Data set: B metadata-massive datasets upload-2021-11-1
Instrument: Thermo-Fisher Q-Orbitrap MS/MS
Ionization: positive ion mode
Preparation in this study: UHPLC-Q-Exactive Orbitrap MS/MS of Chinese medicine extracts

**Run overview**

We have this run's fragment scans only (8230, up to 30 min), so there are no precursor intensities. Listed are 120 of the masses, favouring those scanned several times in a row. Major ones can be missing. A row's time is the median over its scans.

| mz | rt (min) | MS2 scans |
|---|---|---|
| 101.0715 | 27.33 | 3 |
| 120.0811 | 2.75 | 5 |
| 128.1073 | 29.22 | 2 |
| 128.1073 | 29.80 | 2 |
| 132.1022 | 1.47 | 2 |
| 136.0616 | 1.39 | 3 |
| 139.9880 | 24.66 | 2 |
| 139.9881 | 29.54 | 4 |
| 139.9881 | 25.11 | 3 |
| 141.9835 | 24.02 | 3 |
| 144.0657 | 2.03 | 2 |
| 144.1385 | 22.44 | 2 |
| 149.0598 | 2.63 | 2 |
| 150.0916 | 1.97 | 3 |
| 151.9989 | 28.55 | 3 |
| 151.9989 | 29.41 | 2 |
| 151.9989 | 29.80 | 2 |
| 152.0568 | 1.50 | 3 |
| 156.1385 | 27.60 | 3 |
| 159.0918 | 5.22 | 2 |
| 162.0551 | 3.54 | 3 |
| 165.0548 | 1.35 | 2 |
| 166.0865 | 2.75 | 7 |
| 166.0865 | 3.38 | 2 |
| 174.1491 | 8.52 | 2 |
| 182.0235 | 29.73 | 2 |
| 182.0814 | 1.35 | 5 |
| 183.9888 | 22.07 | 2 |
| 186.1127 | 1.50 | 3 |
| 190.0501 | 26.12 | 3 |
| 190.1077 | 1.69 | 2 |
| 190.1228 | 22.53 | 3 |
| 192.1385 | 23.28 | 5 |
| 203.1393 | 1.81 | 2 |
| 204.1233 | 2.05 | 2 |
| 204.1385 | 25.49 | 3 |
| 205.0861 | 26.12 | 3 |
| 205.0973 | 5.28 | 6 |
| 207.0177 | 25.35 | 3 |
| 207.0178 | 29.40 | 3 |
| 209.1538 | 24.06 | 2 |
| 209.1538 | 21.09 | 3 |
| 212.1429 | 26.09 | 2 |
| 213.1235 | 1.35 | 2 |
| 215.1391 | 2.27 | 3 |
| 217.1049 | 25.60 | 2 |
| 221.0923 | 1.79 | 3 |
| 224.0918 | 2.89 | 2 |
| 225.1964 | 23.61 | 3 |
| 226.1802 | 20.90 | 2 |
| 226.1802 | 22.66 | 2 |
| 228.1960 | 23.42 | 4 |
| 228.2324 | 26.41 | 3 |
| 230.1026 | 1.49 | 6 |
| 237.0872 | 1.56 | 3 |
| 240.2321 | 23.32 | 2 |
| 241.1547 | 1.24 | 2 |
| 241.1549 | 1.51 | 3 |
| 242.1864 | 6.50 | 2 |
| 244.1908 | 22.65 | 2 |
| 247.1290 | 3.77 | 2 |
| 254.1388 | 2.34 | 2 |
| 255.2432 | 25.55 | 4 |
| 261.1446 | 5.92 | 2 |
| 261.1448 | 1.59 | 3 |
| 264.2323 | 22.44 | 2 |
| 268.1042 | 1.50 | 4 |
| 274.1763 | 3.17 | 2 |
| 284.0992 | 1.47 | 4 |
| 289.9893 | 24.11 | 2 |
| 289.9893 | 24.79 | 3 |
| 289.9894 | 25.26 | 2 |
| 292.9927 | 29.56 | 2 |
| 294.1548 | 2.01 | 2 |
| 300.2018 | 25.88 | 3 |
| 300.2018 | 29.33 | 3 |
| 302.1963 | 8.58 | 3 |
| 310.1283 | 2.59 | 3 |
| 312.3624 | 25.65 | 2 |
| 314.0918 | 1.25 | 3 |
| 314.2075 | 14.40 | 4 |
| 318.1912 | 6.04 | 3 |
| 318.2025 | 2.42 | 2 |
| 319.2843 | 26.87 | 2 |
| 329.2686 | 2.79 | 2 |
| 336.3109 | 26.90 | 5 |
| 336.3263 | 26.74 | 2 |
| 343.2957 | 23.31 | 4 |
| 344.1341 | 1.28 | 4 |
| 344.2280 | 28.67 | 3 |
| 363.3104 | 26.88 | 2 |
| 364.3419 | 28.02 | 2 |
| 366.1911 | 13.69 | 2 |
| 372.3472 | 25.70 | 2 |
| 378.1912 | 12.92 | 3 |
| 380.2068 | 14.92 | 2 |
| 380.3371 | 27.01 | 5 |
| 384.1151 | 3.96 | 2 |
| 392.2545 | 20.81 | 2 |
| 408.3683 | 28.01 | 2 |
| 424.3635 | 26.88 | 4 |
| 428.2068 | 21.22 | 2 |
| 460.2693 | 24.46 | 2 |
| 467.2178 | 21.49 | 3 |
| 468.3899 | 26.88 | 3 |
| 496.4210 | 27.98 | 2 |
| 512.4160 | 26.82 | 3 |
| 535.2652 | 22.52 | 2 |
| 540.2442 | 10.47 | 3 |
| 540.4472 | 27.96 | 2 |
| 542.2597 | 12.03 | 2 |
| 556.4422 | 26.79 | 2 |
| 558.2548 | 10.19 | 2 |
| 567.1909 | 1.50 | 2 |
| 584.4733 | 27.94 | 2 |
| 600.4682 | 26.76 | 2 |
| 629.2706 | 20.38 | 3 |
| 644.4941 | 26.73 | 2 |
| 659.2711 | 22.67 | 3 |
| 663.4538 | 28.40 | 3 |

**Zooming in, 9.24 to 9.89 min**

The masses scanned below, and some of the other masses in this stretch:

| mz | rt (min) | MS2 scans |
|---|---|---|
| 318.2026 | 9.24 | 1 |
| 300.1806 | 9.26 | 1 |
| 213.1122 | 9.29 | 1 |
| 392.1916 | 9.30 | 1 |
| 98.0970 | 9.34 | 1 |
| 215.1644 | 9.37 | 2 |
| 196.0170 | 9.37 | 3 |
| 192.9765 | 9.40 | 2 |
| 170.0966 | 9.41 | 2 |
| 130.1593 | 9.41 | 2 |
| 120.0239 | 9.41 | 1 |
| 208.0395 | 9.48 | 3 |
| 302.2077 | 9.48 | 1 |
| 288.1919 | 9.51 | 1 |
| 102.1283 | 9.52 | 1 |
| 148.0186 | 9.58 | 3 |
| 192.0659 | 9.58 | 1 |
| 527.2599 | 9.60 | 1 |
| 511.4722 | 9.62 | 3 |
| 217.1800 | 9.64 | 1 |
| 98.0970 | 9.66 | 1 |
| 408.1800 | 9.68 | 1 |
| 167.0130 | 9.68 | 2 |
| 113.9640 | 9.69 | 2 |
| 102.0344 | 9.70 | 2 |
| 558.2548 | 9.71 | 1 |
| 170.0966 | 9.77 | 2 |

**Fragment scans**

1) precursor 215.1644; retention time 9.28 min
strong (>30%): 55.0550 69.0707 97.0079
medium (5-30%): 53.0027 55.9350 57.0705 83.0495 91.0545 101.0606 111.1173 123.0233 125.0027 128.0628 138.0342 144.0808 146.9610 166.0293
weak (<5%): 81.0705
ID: The ion is C12H23O3+. Confidence 0.98.
Peak formulas, by exact mass:
- 111.1173 C8H15+
- 101.0606 C5H9O2+
- 91.0545 C7H7+
- 83.0495 C5H7O+
- 81.0705 C6H9+
- 69.0707 C5H9+
- 57.0705 C4H9+
- 55.0550 C4H7+
- 53.0027 C3HO+

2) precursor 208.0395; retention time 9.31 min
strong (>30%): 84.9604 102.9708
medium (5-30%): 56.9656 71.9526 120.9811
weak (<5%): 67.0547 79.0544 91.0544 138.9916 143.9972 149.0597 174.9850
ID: Likely inorganic or metal-containing ion. Confidence 0.80.

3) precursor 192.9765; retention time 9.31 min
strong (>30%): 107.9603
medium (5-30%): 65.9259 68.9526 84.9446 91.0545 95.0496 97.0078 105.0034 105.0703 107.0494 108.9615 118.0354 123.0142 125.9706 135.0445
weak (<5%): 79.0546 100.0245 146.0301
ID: Unassigned.

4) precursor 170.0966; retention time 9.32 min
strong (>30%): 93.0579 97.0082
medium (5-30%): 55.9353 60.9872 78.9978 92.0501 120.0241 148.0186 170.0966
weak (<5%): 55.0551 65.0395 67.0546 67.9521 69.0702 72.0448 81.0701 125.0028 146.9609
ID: The ion is C12H12N+.

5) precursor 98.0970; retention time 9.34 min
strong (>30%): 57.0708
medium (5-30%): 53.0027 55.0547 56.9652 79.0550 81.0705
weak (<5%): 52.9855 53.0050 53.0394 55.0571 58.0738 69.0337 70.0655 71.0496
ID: The ion is C6H12N+. Confidence 0.91.
Peak formulas, by exact mass:
- 81.0705 C6H9+
- 57.0708 C4H9+
- 55.0547 C4H7+

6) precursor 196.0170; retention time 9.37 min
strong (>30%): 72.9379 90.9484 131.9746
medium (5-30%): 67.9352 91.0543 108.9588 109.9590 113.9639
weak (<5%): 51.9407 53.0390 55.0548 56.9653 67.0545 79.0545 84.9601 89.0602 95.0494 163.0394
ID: Likely inorganic or metal-containing ion. Confidence 0.80.

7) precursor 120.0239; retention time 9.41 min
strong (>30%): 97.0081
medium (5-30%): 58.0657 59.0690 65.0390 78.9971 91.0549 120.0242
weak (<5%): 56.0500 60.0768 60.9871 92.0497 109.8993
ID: Unknown.

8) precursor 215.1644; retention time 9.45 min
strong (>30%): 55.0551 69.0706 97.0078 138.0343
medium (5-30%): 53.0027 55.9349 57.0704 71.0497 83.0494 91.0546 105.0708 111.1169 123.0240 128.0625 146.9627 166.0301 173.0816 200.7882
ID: The ion is C12H23O3+. Confidence 0.98.
Peak formulas, by exact mass:
- 111.1169 C8H15+
- 105.0708 C8H9+
- 91.0546 C7H7+
- 83.0494 C5H7O+
- 71.0497 C4H7O+
- 69.0706 C5H9+
- 57.0704 C4H9+
- 55.0551 C4H7+
- 53.0027 C3HO+

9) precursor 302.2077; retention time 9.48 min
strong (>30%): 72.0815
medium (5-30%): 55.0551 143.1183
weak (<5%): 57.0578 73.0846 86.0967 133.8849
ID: C14H28N3O4+; most likely C14H27N3O4 as [M+H]+. No structure assigned. Confidence 1.00. Class: Polypeptides.
Peak formulas, by exact mass:
- 143.1183 C7H15N2O+
- 86.0967 C5H12N+
- 72.0815 C4H10N+
- 55.0551 C4H7+

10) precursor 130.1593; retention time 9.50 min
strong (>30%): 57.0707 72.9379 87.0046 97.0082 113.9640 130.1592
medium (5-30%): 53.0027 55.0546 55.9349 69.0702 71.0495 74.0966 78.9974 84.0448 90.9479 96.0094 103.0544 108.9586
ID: Best ion formula, uncertain: C8H20N+. This spectrum alone may not be enough to confirm it. Much of the strong signal is not assigned to this ion.

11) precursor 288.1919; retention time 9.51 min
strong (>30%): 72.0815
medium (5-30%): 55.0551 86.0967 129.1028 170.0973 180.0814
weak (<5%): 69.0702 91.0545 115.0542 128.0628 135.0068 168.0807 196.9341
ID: C13H26N3O4+; most likely C13H25N3O4 as [M+H]+. No structure assigned. Confidence 0.89.
Candidates for C13H25N3O4 [M+H]+, with the chance of each:
- Val-Gly-Ile, CCC(C)C(NC(=O)CNC(=O)C(N)C(C)C)C(=O)O: 34%
- Gly-Val-Ile, CCC(C)C(NC(=O)C(NC(=O)CN)C(C)C)C(=O)O: 9%
- Val-Ala-Val, CC(NC(=O)C(N)C(C)C)C(=O)NC(C(=O)O)C(C)C: 6%
- something else: 51%
Peak formulas, by exact mass:
- 170.0973 C12H12N+
- 129.1028 C6H13N2O+
- 86.0967 C5H12N+
- 72.0815 C4H10N+
- 55.0551 C4H7+

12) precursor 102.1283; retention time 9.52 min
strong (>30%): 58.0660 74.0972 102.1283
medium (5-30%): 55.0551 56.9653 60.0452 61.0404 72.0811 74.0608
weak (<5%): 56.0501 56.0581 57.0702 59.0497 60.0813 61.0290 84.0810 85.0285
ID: Precursor loses C2H4 to 74.0972. Low-mass fragments fit 72.0811 C4H10N+, 60.0813 C3H10N+.

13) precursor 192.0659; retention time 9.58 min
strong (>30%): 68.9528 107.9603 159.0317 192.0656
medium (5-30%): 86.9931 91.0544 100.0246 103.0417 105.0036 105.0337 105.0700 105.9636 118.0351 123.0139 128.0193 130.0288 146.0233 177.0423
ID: Low-mass fragments fit 105.0700 C8H9+, 91.0544 C7H7+. Often a marker: 91.0544 (benzyl or tropylium); isomers are possible.

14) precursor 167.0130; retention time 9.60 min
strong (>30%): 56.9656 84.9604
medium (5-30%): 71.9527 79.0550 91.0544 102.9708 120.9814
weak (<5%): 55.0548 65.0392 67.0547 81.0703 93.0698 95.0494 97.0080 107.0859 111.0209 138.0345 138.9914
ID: Probably not a sample metabolite as such: calcium adduct ion, CaC5H7N2O2+. Confidence 0.75.

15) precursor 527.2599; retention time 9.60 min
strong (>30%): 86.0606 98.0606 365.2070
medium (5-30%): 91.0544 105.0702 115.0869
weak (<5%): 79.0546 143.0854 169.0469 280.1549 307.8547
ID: Candidate ion formulas, none certain: C25H39N2O10+, score 0.72. Assuming C25H39N2O10+: fragment formulas: 365.2070 C19H29N2O5+, 280.1549 C15H22NO4+, 115.0869 C5H11N2O+, 105.0702 C8H9+, 98.0606 C5H8NO+, 91.0544 C7H7+, 86.0606 C4H8NO+. Precursor loses C6H10O5 to 365.2070.

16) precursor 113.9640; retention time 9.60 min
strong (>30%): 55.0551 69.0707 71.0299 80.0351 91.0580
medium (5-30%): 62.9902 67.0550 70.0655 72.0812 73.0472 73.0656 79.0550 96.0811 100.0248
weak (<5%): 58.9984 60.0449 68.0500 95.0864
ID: Not annotated.

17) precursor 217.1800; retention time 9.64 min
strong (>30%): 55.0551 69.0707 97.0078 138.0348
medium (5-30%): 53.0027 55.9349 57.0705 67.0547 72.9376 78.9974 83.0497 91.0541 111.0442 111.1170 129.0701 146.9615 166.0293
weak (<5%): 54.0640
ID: C12H25O3+; most likely C12H24O3 as [M+H]+. No structure assigned. Confidence 0.95.
Candidates for C12H24O3 [M+H]+, with the chance of each:
- CC(C)C(=O)OCC(C)(C)C(O)C(C)C: 7%
- (1-hydroxy-2,2,4-trimethylpentan-3-yl) 2-methylpropanoate, CC(C)C(=O)OC(C(C)C)C(C)(C)CO: 4%
- something else: 89%
Peak formulas, by exact mass:
- 111.1170 C8H15+
- 91.0541 C7H7+
- 83.0497 C5H7O+
- 69.0707 C5H9+
- 67.0547 C5H7+
- 57.0705 C4H9+
- 55.0551 C4H7+
- 53.0027 C3HO+

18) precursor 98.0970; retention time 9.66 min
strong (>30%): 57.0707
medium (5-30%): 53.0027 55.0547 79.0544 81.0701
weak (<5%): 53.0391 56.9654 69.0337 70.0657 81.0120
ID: The ion is C6H12N+. Confidence 0.91.
Peak formulas, by exact mass:
- 81.0701 C6H9+
- 57.0707 C4H9+
- 55.0547 C4H7+

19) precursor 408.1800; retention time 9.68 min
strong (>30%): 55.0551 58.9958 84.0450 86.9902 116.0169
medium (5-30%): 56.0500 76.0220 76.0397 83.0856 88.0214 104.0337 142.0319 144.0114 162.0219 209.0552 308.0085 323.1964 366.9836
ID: C16H30N3O7S+; most likely C16H29N3O7S as [M+H]+. No structure assigned. Confidence 0.83. Class: Carboxylic acids and derivatives.
Candidates for C16H29N3O7S [M+H]+, with the chance of each:
- CCCC(CCO)SCC(NC(=O)CCC(N)C(=O)O)C(=O)NCC(=O)O: 15%
- something else: 85%
Peak formulas, by exact mass:
- 162.0219 C5H8NO3S+
- 144.0114 C5H6NO2S+
- 142.0319 C6H8NOS+
- 116.0169 C4H6NOS+
- 104.0337 C3H6NO3+
- 88.0214 C3H6NS+
- 86.9902 C3H3OS+
- 84.0450 C4H6NO+
- 83.0856 C6H11+
- 76.0397 C2H6NO2+
- 76.0220 C2H6NS+
- 58.9958 C2H3S+
- 56.0500 C3H6N+
- 55.0551 C4H7+

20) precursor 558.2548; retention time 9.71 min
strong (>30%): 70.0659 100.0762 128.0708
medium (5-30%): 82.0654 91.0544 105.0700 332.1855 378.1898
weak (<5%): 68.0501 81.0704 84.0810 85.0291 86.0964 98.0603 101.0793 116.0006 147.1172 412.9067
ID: C26H40NO12+; most likely C26H39NO12 as [M+H]+. No structure assigned. Confidence 0.95.
Peak formulas, by exact mass:
- 332.1855 C19H26NO4+
- 147.1172 C11H15+
- 128.0708 C6H10NO2+
- 105.0700 C8H9+
- 100.0762 C5H10NO+
- 91.0544 C7H7+
- 82.0654 C5H8N+
- 70.0659 C4H8N+

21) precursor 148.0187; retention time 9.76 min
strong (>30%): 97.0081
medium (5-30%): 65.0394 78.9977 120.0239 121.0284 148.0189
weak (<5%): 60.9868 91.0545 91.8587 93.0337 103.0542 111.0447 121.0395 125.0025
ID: Precursor loses CO to 120.0239.

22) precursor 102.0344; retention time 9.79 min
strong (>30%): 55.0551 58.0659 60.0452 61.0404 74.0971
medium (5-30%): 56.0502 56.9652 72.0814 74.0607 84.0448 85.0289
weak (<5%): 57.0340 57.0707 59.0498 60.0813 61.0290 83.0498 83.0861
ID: No confident match or formula.

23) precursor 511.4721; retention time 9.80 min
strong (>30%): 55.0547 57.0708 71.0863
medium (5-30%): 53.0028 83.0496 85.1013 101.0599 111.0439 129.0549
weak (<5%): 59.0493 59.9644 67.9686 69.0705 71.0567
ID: Best ion formula, uncertain: C32H63O4+. Confidence 0.75.
Peak formulas, by exact mass:
- 129.0549 C6H9O3+
- 111.0439 C6H7O2+
- 101.0599 C5H9O2+
- 85.1013 C6H13+
- 83.0496 C5H7O+
- 71.0863 C5H11+
- 57.0708 C4H9+
- 55.0547 C4H7+
- 53.0028 C3HO+

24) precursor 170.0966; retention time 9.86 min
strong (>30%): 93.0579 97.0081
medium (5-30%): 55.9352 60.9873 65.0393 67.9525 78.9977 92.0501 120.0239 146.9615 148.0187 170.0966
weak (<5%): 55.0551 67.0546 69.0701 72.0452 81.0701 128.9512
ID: The ion is C12H12N+.

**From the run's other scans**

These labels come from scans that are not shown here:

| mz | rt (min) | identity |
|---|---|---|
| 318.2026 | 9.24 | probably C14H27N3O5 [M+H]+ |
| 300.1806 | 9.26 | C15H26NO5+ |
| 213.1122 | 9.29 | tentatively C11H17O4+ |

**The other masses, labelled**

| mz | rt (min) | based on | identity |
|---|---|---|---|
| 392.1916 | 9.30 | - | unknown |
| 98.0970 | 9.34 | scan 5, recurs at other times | C6H12N+ (perhaps background, or a peak's tail) |
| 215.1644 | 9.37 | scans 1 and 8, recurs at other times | C12H23O3+ (perhaps background, or a peak's tail) |
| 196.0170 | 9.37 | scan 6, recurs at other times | probably an inorganic or metal-containing ion (perhaps background, or a peak's tail) |
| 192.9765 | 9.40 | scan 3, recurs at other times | unknown (perhaps background, or a peak's tail) |
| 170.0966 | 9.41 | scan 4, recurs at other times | probably C12H12N+ (perhaps background, or a peak's tail) |
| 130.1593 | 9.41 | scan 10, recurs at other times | tentatively C8H20N+ (the spectrum may be mixed) (perhaps background, or a peak's tail) |
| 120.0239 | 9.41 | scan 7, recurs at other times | unknown (perhaps background, or a peak's tail) |
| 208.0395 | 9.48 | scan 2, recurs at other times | probably an inorganic or metal-containing ion (perhaps background, or a peak's tail) |
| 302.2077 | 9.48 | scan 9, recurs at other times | probably C14H27N3O4 [M+H]+ (perhaps background, or a peak's tail) |
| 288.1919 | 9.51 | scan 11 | probably C13H25N3O4 [M+H]+ |
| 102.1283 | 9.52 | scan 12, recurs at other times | unknown (perhaps background, or a peak's tail) |
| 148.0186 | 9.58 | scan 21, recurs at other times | unknown (perhaps background, or a peak's tail) |
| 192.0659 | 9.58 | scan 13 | unknown |
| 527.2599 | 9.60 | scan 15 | unknown |
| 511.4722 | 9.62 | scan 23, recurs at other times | tentatively C32H63O4+ (perhaps background, or a peak's tail) |
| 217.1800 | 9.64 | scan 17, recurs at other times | probably C12H24O3 [M+H]+ (perhaps background, or a peak's tail) |
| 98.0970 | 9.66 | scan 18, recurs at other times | C6H12N+ (perhaps background, or a peak's tail) |
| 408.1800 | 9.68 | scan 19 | probably C16H29N3O7S [M+H]+ |
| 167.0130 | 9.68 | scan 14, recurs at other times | probably a calcium adduct ion (perhaps background, or a peak's tail) |
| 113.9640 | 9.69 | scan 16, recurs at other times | unknown (perhaps background, or a peak's tail) |
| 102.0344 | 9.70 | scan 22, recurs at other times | unknown (perhaps background, or a peak's tail) |
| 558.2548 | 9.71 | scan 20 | probably C26H39NO12 [M+H]+ |
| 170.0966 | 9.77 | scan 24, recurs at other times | probably C12H12N+ (perhaps background, or a peak's tail) |